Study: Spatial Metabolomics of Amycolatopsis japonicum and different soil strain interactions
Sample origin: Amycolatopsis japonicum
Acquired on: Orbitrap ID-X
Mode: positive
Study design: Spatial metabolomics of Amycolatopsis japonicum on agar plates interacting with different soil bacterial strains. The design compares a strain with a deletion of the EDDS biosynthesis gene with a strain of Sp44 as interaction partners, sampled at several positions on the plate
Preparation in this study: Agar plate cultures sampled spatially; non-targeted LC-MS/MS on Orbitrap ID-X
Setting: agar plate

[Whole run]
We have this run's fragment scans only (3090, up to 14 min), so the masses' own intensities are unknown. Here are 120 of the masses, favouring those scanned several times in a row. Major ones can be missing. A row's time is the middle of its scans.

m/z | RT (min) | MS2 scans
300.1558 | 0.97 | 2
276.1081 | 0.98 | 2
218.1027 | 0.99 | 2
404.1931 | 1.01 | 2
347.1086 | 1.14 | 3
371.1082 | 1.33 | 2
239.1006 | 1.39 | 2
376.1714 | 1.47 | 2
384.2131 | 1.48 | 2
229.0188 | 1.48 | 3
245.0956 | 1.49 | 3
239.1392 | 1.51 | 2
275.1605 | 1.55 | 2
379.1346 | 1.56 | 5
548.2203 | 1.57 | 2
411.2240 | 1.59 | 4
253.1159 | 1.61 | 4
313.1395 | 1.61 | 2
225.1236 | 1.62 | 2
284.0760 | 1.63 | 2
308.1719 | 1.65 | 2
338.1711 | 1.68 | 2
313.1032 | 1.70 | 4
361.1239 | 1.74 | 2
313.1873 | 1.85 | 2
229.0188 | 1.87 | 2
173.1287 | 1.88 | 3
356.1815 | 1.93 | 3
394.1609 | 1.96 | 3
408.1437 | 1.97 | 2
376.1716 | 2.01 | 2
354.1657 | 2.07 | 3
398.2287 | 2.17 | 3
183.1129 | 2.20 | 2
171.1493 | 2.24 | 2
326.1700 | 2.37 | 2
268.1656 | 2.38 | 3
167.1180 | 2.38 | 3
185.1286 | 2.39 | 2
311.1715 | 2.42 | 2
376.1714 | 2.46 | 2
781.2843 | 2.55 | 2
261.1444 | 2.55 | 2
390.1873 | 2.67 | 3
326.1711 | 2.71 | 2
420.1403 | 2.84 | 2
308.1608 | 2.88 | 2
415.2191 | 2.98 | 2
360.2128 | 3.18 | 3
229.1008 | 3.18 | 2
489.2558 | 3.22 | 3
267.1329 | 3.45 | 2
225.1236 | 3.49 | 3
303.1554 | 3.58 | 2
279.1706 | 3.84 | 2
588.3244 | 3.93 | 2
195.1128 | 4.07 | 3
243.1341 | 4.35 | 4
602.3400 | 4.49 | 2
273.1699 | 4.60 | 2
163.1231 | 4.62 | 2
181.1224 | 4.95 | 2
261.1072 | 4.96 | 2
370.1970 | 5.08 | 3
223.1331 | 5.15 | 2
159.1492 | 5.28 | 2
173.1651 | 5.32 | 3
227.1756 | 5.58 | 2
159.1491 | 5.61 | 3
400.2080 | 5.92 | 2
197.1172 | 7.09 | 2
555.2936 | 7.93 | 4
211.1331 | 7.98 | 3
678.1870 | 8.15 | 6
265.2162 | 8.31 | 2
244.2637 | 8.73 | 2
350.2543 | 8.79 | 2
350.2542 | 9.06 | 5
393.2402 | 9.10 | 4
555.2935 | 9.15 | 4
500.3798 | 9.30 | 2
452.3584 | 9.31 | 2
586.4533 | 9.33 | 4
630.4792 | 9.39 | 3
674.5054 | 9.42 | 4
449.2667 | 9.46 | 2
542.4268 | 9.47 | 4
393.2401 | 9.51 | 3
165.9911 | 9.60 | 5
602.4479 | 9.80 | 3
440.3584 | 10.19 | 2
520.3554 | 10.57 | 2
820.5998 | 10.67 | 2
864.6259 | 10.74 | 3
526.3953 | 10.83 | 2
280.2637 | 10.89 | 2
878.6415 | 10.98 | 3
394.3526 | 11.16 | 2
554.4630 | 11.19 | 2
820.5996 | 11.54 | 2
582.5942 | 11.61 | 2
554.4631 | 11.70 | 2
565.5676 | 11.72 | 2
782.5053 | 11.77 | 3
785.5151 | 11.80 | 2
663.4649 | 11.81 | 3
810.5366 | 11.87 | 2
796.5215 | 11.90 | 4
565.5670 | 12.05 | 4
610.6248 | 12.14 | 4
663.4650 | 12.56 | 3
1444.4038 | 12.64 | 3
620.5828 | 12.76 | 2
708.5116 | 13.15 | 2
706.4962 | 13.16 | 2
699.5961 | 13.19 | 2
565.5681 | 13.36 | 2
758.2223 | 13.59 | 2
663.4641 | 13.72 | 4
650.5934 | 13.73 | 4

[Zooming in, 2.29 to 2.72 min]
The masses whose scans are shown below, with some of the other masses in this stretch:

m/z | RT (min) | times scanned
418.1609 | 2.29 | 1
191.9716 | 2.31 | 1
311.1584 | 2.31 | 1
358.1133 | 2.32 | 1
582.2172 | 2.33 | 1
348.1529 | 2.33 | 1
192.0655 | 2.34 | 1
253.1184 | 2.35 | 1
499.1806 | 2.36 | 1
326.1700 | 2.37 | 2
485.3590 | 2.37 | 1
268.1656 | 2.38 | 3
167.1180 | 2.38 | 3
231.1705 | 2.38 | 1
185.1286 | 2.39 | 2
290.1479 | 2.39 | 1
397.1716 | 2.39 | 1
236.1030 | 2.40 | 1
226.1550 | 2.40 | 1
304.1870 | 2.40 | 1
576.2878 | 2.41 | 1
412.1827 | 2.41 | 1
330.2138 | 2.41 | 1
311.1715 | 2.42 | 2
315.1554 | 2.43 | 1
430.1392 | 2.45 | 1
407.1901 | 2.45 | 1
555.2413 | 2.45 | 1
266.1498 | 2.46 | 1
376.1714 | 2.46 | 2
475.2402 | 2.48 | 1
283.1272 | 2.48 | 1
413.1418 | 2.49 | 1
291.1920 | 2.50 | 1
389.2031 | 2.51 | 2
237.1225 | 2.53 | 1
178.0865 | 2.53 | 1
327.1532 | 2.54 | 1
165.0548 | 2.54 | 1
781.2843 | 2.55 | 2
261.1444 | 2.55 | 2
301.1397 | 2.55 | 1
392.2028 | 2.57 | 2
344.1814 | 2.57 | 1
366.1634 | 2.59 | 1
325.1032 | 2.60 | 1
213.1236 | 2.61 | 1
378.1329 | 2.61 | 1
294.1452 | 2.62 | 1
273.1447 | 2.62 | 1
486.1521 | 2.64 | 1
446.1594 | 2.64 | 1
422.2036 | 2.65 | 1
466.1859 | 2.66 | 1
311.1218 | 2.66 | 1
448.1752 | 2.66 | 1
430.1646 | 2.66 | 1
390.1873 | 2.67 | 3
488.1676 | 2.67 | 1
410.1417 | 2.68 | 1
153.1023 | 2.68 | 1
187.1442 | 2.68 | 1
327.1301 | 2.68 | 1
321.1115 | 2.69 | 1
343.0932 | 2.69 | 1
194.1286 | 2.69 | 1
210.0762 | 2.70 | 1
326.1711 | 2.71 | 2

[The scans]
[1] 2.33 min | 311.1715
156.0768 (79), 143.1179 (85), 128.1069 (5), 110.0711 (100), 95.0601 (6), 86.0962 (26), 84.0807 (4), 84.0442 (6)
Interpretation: Ion C14H23N4O4+, likely [M+H]+ of C14H22N4O4; structure open. Class: Carboxylic acids and derivatives.
Peak formulas, by exact mass: 156.0768 C6H10N3O2+; 143.1179 C7H15N2O+; 128.1069 C7H14NO+; 110.0711 C5H8N3+; 95.0601 C5H7N2+; 86.0962 C5H12N+; 84.0442 C4H6NO+

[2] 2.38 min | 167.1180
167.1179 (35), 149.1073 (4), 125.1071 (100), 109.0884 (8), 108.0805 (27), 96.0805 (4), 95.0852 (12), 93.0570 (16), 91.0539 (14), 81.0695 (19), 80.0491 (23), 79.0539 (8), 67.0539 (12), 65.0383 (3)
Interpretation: The ion is C9H15N2O+.
Peak formulas, by exact mass: 167.1179 precursor; 149.1073 C9H13N2+; 125.1071 C7H13N2+; 108.0805 C7H10N+; 95.0852 C7H11+; 93.0570 C6H7N+•; 91.0539 C7H7+; 81.0695 C6H9+; 80.0491 C5H6N+; 79.0539 C6H7+; 67.0539 C5H7+

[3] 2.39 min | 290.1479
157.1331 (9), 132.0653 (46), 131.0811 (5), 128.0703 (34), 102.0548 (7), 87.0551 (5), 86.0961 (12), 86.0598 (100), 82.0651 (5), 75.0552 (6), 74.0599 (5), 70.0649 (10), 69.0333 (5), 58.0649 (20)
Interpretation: Ion C13H21N3NaO3+, likely [M+Na]+ of C13H21N3O3; structure open. Class: Carboxylic acids and derivatives. Another ion of the same compound would help confirm this.
Peak formulas, by exact mass: 157.1331 C8H17N2O+; 132.0653 C5H10NO3+; 131.0811 C5H11N2O2+; 128.0703 C6H10NO2+; 102.0548 C4H8NO2+; 87.0551 C3H7N2O+; 86.0961 C5H12N+; 86.0598 C4H8NO+; 82.0651 C5H8N+; 75.0552 C2H7N2O+; 74.0599 C3H8NO+; 70.0649 C4H8N+; 69.0333 C4H5O+; 58.0649 C3H8N+

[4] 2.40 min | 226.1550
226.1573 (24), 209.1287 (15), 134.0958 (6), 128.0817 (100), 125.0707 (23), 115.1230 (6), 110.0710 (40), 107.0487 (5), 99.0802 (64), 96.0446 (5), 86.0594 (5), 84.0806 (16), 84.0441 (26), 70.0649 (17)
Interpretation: Ion formula probably C11H20N3O2+.
Peak formulas, by exact mass: 226.1573 precursor; 209.1287 C11H17N2O2+; 134.0958 C9H12N+; 128.0817 C5H10N3O+; 125.0707 C6H9N2O+; 115.1230 C6H15N2+; 110.0710 C5H8N3+; 107.0487 C7H7O+; 99.0802 C6H11O+; 96.0446 C5H6NO+; 86.0594 C4H8NO+; 84.0806 C5H10N+; 84.0441 C4H6NO+; 70.0649 C4H8N+

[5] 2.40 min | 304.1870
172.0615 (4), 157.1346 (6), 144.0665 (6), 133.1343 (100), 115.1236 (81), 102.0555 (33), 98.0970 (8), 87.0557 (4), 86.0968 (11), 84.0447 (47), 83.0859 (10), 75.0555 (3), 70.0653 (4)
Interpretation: Ion C13H26N3O5+, likely [M+H]+ of C13H25N3O5; structure open. This scan alone may not settle the call.
Ranked candidates for C13H25N3O5 [M+H]+: Ala-Thr-Leu, CC(C)CC(NC(=O)C(NC(=O)C(C)N)C(C)O)C(=O)O 0.08; Thr-Ala-Leu, CC(C)CC(NC(=O)C(C)NC(=O)C(N)C(C)O)C(=O)O 0.04; Ala-Thr-Ile, CCC(C)C(NC(=O)C(NC(=O)C(C)N)C(C)O)C(=O)O 0.03; not listed 0.85
Peak formulas, by exact mass: 133.1343 C6H17N2O+; 115.1236 C6H15N2+; 102.0555 C4H8NO2+; 98.0970 C6H12N+; 86.0968 C5H12N+; 84.0447 C4H6NO+; 83.0859 C6H11+

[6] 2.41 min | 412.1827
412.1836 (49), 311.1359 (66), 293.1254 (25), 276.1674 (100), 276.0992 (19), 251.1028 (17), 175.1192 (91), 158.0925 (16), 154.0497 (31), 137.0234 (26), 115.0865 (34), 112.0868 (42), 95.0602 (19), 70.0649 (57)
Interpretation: Ion C17H26N5O7+, likely [M+H]+ of C17H25N5O7; structure open. Class: Carboxylic acids and derivatives.
Ranked candidates for C17H25N5O7 [M+H]+: Benarthin, CC(O)C(NC(=O)C(CCCNC(=N)N)NC(=O)c1cccc(O)c1O)C(=O)O 0.47; not listed 0.53
Peak formulas, by exact mass: 412.1836 precursor; 293.1254 C15H19NO5+•; 251.1028 C12H15N2O4+; 175.1192 C6H15N4O2+; 158.0925 C6H12N3O2+; 154.0497 C7H8NO3+; 137.0234 C7H5O3+; 115.0865 C5H11N2O+; 112.0868 C5H10N3+; 95.0602 C5H7N2+; 70.0649 C4H8N+

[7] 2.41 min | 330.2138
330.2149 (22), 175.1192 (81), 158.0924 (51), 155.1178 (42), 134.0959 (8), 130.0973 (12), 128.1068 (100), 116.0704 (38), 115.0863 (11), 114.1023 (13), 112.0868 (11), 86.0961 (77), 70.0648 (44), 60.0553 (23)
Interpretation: Ion C14H28N5O4+, likely [M+H]+ of C14H27N5O4; structure open.
Peak formulas, by exact mass: 330.2149 precursor; 175.1192 C6H15N4O2+; 158.0924 C6H12N3O2+; 155.1178 C8H15N2O+; 134.0959 C9H12N+; 130.0973 C5H12N3O+; 128.1068 C7H14NO+; 116.0704 C5H10NO2+; 115.0863 C5H11N2O+; 114.1023 C5H12N3+; 112.0868 C5H10N3+; 86.0961 C5H12N+; 70.0648 C4H8N+

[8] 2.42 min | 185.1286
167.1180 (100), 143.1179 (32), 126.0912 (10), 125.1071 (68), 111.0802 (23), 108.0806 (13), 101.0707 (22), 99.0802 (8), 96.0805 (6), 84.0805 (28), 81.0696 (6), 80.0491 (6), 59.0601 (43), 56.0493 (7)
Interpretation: The ion is C9H17N2O2+.
Peak formulas, by exact mass: 167.1180 C9H15N2O+; 143.1179 C7H15N2O+; 126.0912 C7H12NO+; 125.1071 C7H13N2+; 111.0802 C7H11O+; 108.0806 C7H10N+; 101.0707 C4H9N2O+; 99.0802 C6H11O+; 96.0805 C6H10N+; 84.0805 C5H10N+; 81.0696 C6H9+; 80.0491 C5H6N+; 59.0601 C2H7N2+; 56.0493 C3H6N+

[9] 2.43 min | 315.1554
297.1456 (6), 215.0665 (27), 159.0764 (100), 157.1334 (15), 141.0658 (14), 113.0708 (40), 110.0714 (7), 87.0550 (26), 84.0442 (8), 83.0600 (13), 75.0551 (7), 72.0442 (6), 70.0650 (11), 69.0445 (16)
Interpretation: The ion is C14H23N2O6+. Class: Carboxylic acids and derivatives.
Peak formulas, by exact mass: 215.0665 C8H11N2O5+; 159.0764 C6H11N2O3+; 157.1334 C8H17N2O+; 141.0658 C6H9N2O2+; 113.0708 C5H9N2O+; 87.0550 C3H7N2O+; 84.0442 C4H6NO+; 83.0600 C4H7N2+; 75.0551 C2H7N2O+; 72.0442 C3H6NO+; 70.0650 C4H8N+; 69.0445 C3H5N2+

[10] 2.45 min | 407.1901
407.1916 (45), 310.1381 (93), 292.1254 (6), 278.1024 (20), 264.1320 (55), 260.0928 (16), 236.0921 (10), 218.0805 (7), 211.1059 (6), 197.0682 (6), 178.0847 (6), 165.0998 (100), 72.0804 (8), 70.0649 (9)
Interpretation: Ion C17H28N4NaO6+, likely [M+Na]+ of C17H28N4O6; structure open. Class: Carboxylic acids and derivatives.
Ranked candidates for C17H28N4O6 [M+Na]+: CC(=O)NCCCCC(NC(=O)CNC(C)=O)C(=O)N1CCCC1C(=O)O (in silico) 0.10; CC(=O)NCCCCC(NC(=O)C(C)NC=O)C(=O)N1CCCC1C(=O)O (in silico) 0.03; not listed 0.87
Peak formulas, by exact mass: 407.1916 precursor; 292.1254 C12H19N3NaO4+; 278.1024 C14H16NO5+; 264.1320 C11H19N3NaO3+; 236.0921 C12H14NO4+; 218.0805 C12H12NO3+; 211.1059 C8H16N2NaO3+; 197.0682 C10H10N2NaO+; 165.0998 C7H14N2NaO+; 72.0804 C4H10N+; 70.0649 C4H8N+

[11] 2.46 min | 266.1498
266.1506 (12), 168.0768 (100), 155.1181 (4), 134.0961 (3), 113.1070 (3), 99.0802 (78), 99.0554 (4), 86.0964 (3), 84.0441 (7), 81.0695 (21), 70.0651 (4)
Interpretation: Ion C13H20N3O3+, likely [M+H]+ of C13H19N3O3; structure open.
Peak formulas, by exact mass: 266.1506 precursor; 168.0768 C7H10N3O2+; 155.1181 C8H15N2O+; 99.0802 C6H11O+; 84.0441 C4H6NO+; 81.0695 C6H9+

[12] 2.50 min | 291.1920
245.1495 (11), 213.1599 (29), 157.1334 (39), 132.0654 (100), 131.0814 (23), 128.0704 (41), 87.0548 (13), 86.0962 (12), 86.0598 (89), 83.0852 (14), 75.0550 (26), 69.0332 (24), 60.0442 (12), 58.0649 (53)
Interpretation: Ion C13H27N2O5+, likely [M+H]+ of C13H26N2O5; structure open. Class: Carboxylic acids and derivatives.
Peak formulas, by exact mass: 245.1495 C11H21N2O4+; 213.1599 C11H21N2O2+; 157.1334 C8H17N2O+; 132.0654 C5H10NO3+; 131.0814 C5H11N2O2+; 128.0704 C6H10NO2+; 87.0548 C3H7N2O+; 86.0962 C5H12N+; 86.0598 C4H8NO+; 83.0852 C6H11+; 75.0550 C2H7N2O+; 69.0332 C4H5O+; 60.0442 C2H6NO+; 58.0649 C3H8N+

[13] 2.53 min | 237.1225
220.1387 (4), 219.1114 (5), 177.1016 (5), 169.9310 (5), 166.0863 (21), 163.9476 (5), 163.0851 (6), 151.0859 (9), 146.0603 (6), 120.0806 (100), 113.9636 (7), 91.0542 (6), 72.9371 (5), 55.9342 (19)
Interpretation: Ion C12H17N2O3+, likely [M+H]+ of C12H16N2O3; structure open. Class: Carboxylic acids and derivatives.
Ranked candidates for C12H16N2O3 [M+H]+: 2-(ethylcarbamoylamino)-3-phenylpropanoic acid, CCNC(=O)NC(Cc1ccccc1)C(=O)O 0.14; Ala-phe, CC(N)C(=O)NC(Cc1ccccc1)C(=O)O 0.11; beta-Ala-Phe, NCCC(=O)NC(Cc1ccccc1)C(=O)O 0.05; not listed 0.70
Peak formulas, by exact mass: 177.1016 C10H13N2O+; 166.0863 C9H12NO2+; 151.0859 C8H11N2O+; 146.0603 C9H8NO+; 120.0806 C8H10N+; 91.0542 C7H7+

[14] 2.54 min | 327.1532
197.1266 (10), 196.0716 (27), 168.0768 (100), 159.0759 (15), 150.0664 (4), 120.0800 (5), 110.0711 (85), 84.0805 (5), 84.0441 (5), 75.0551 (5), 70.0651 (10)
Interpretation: By mass alone: 168.0768 C7H10N3O2+, 159.0759 C6H11N2O3+, 110.0711 C5H8N3+, 84.0805 C5H10N+, 70.0651 C4H8N+. Commonly read as 110.0711 (histidine immonium), though other structures fit.

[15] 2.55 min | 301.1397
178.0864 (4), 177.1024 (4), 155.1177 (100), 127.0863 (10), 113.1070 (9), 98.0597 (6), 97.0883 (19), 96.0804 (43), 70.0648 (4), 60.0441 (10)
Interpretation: Ion formula probably C13H21N2O6+. Another ion of the same compound would help confirm this.
Peak formulas, by exact mass: 178.0864 C10H12NO2+; 177.1024 C10H13N2O+; 155.1177 C8H15N2O+; 127.0863 C6H11N2O+; 113.1070 C6H13N2+; 98.0597 C5H8NO+; 96.0804 C6H10N+; 60.0441 C2H6NO+

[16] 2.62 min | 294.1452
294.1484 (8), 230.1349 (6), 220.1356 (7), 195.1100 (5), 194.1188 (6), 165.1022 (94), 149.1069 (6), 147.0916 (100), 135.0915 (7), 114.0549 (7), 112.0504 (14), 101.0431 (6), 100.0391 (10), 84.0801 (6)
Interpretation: Ion formula probably C14H20N3O4+.
Peak formulas, by exact mass: 165.1022 C9H13N2O+; 149.1069 C9H13N2+; 147.0916 C9H11N2+; 135.0915 C8H11N2+; 114.0549 C5H8NO2+; 112.0504 C4H6N3O+; 100.0391 C4H6NO2+; 84.0801 C5H10N+

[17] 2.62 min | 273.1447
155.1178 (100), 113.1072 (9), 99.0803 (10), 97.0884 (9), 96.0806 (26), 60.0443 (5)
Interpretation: The ion is C12H21N2O5+.
Peak formulas, by exact mass: 155.1178 C8H15N2O+; 113.1072 C6H13N2+; 99.0803 C6H11O+; 96.0806 C6H10N+; 60.0443 C2H6NO+

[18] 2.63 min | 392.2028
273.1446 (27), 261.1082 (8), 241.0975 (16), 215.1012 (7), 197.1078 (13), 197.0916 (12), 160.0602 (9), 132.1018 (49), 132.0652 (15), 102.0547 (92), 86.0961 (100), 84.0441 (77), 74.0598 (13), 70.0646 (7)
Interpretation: Ion C16H30N3O8+, likely [M+H]+ of C16H29N3O8; structure open.
Peak formulas, by exact mass: 273.1446 C12H21N2O5+; 261.1082 C10H17N2O6+; 197.1078 C13H13N2+; 197.0916 C9H13N2O3+; 160.0602 C6H10NO4+; 132.1018 C6H14NO2+; 132.0652 C5H10NO3+; 102.0547 C4H8NO2+; 86.0961 C5H12N+; 84.0441 C4H6NO+; 74.0598 C3H8NO+; 70.0646 C4H8N+

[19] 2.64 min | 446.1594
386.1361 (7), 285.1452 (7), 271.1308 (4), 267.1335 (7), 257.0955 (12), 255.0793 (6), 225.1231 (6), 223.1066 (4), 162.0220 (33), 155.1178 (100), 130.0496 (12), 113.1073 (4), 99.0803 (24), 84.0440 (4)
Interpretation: By mass alone: 155.1178 C8H15N2O+, 130.0496 C5H8NO3+, 99.0803 C6H11O+.

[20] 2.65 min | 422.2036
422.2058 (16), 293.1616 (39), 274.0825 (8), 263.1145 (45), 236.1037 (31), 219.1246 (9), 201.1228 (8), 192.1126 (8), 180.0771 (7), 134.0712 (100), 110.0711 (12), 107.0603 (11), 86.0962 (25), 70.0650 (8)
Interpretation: Ion formula probably C19H28N5O6+. Another ion of the same compound would help confirm this.
Peak formulas, by exact mass: 422.2058 precursor; 274.0825 C13H12N3O4+; 263.1145 C12H15N4O3+; 219.1246 C11H15N4O+; 201.1228 C9H17N2O3+; 192.1126 C10H14N3O+; 180.0771 C8H10N3O2+; 134.0712 C7H8N3+; 110.0711 C5H8N3+; 107.0603 C6H7N2+; 86.0962 C5H12N+; 70.0650 C4H8N+

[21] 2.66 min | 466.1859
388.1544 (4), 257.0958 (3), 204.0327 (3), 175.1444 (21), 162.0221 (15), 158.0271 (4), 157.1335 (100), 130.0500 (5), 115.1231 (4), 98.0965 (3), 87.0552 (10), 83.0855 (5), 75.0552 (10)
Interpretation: Tentative formulas, best first: C18H32N3O9S+ 0.52. If right, neutral C18H31N3O9S, [M+H]+. Assuming C18H32N3O9S+: fragment formulas: 175.1444 C8H19N2O2+, 162.0221 C5H8NO3S+, 158.0271 C6H8NO2S+, 157.1335 C8H17N2O+, 130.0500 C5H8NO3+, 87.0552 C3H7N2O+, 83.0855 C6H11+, 75.0552 C2H7N2O+.

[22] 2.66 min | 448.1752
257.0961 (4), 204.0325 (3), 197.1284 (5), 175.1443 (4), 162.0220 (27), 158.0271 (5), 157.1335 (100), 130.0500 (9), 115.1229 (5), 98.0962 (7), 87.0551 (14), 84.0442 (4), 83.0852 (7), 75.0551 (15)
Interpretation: By mass alone: 157.1335 C8H17N2O+, 130.0500 C5H8NO3+, 98.0962 C6H12N+, 87.0551 C3H7N2O+, 83.0852 C6H11+, 75.0551 C2H7N2O+. Tentative formulas, best first: C18H30N3O8S+ 0.46.

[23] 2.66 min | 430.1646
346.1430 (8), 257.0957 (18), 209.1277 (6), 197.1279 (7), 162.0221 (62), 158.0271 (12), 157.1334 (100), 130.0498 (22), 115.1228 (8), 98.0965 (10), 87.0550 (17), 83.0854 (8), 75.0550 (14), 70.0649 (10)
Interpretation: By mass alone: 157.1334 C8H17N2O+, 130.0498 C5H8NO3+, 115.1228 C6H15N2+, 98.0965 C6H12N+, 87.0550 C3H7N2O+, 83.0854 C6H11+, 75.0550 C2H7N2O+, 70.0649 C4H8N+. Tentative formulas, best first: C18H28N3O7S+ 0.44.

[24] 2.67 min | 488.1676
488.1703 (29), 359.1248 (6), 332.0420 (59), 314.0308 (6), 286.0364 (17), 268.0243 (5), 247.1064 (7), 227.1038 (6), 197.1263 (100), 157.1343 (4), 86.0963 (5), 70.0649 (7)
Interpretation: By mass alone: 86.0963 C5H12N+, 70.0649 C4H8N+.

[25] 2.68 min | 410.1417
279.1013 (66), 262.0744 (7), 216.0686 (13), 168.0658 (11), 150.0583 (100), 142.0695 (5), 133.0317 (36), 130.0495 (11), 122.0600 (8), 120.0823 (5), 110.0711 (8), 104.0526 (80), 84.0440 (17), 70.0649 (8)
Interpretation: [M+H]+ of C15H27N3O6S2; a weak lead is Glu-Met-Met, CSCCC(NC(=O)C(CCSC)NC(=O)C(N)CCC(=O)O)C(=O)O or something close to it. Class: Carboxylic acids and derivatives.
Peak formulas, by exact mass: 279.1013 C10H19N2O5S+; 262.0744 C10H16NO5S+; 216.0686 C9H14NO3S+; 168.0658 C8H10NO3+; 150.0583 C5H12NO2S+; 133.0317 C5H9O2S+; 130.0495 C5H8NO3+; 122.0600 C7H8NO+; 110.0711 C5H8N3+; 104.0526 C4H10NS+; 84.0440 C4H6NO+; 70.0649 C4H8N+

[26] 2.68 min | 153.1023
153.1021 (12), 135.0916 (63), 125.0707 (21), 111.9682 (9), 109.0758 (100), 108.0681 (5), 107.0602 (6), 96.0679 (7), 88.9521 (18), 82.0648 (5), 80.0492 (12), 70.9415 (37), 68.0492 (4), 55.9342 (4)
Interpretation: Ion C8H13N2O+, likely [M+H]+ of C8H12N2O; structure open. Class: Diazines.
Peak formulas, by exact mass: 153.1021 precursor; 135.0916 C8H11N2+; 125.0707 C6H9N2O+; 109.0758 C6H9N2+; 107.0602 C6H7N2+; 82.0648 C5H8N+; 80.0492 C5H6N+

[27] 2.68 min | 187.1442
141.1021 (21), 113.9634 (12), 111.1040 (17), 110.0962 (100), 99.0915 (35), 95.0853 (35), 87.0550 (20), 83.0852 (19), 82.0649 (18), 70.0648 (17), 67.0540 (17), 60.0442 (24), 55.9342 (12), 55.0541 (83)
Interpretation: Ion C9H19N2O2+, likely [M+H]+ of C9H18N2O2; structure open.
Peak formulas, by exact mass: 141.1021 C7H13N2O+; 110.0962 C7H12N+; 99.0915 C5H11N2+; 95.0853 C7H11+; 87.0550 C3H7N2O+; 83.0852 C6H11+; 82.0649 C5H8N+; 70.0648 C4H8N+; 67.0540 C5H7+; 60.0442 C2H6NO+; 55.0541 C4H7+

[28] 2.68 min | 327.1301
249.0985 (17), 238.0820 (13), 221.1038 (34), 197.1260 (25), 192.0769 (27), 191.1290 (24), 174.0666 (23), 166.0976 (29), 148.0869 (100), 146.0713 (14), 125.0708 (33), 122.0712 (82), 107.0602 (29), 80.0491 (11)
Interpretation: Ion formula probably C13H19N4O6+.
Peak formulas, by exact mass: 249.0985 C11H13N4O3+; 238.0820 C10H12N3O4+; 221.1038 C10H13N4O2+; 192.0769 C9H10N3O2+; 191.1290 C10H15N4+; 174.0666 C9H8N3O+; 166.0976 C8H12N3O+; 148.0869 C8H10N3+; 146.0713 C8H8N3+; 125.0708 C6H9N2O+; 122.0712 C6H8N3+; 107.0602 C6H7N2+; 80.0491 C5H6N+

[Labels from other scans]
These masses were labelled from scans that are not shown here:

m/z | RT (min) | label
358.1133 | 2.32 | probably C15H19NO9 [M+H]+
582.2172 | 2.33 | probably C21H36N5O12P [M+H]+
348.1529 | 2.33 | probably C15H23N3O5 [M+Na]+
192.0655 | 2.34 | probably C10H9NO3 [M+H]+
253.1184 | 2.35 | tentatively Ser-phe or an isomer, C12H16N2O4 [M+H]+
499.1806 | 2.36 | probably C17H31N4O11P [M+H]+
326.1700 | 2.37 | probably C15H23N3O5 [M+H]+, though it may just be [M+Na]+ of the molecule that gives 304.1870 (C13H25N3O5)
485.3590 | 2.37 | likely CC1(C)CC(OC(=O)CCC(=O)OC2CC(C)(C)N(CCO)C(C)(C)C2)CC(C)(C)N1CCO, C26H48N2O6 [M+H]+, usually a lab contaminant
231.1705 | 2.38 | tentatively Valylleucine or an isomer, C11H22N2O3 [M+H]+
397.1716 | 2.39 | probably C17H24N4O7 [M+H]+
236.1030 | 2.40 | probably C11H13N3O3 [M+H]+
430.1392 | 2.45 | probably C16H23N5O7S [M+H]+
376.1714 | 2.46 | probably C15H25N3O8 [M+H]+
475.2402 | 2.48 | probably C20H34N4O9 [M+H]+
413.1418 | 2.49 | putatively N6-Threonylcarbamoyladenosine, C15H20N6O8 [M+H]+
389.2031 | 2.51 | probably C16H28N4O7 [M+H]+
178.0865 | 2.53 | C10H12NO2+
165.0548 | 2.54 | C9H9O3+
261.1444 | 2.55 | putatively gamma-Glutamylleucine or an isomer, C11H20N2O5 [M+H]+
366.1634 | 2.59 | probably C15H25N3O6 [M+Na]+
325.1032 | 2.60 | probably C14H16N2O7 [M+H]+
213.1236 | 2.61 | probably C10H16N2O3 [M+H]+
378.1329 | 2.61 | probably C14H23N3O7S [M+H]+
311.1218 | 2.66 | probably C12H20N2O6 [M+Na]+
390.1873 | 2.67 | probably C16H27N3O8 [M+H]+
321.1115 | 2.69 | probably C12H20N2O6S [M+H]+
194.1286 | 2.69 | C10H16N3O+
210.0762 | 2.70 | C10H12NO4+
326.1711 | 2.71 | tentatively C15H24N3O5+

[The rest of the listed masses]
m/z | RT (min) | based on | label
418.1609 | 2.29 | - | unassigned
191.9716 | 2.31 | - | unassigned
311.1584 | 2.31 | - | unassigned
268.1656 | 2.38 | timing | probably [M+H]+ of the molecule that gives 290.1479 (C13H21N3O3)
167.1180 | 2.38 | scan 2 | C9H15N2O+
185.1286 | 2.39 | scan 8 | C9H17N2O2+
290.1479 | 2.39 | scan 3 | probably C13H21N3O3 [M+Na]+
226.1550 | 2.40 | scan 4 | tentatively C11H20N3O2+
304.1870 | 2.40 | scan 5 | probably C13H25N3O5 [M+H]+
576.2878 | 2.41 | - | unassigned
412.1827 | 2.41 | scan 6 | probably C17H25N5O7 [M+H]+
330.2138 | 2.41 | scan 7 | probably C14H27N5O4 [M+H]+
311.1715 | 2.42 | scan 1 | probably C14H22N4O4 [M+H]+
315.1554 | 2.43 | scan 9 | C14H23N2O6+
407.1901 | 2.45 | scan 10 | probably C17H28N4O6 [M+Na]+
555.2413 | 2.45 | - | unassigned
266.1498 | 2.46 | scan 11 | probably C13H19N3O3 [M+H]+
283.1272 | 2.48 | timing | probably [M+Na]+ of the molecule that gives 261.1444 (putatively gamma-Glutamylleucine or an isomer)
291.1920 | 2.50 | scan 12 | probably C13H26N2O5 [M+H]+
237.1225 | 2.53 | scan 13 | probably C12H16N2O3 [M+H]+
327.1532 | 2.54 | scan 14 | unassigned
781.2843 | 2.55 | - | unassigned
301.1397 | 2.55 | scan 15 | tentatively C13H21N2O6+
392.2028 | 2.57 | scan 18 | probably C16H29N3O8 [M+H]+
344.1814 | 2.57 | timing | probably [M+H]+ of the molecule that gives 366.1634 (C15H25N3O6)
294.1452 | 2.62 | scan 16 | tentatively C14H20N3O4+
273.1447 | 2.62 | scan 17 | C12H21N2O5+
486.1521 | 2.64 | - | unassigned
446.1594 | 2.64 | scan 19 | unassigned
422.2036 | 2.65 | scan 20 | tentatively C19H28N5O6+
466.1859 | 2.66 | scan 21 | unassigned
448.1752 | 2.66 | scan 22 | unassigned
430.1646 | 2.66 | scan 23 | unassigned
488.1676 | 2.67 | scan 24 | unassigned
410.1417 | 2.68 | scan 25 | tentatively Glu-Met-Met or an isomer, C15H27N3O6S2 [M+H]+
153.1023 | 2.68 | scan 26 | probably C8H12N2O [M+H]+
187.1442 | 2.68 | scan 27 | probably C9H18N2O2 [M+H]+
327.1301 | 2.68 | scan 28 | tentatively C13H19N4O6+
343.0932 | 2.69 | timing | probably [M+Na]+ of the molecule that gives 321.1115 (C12H20N2O6S)

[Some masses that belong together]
- At 2.39 min, 2 masses probably come from one molecule, C13H21N3O3: 290.1479 [M+Na]+ and 268.1656 [M+H]+.
- At 2.55 min, 2 masses probably come from one molecule, putatively gamma-Glutamylleucine or an isomer (C11H20N2O5): 261.1444 [M+H]+ and 283.1272 [M+Na]+.
- At 2.59 min, 2 masses probably come from one molecule, C15H25N3O6: 366.1634 [M+Na]+ and 344.1814 [M+H]+.
- At 2.69 min, 2 masses probably come from one molecule, C12H20N2O6S: 321.1115 [M+H]+ and 343.0932 [M+Na]+.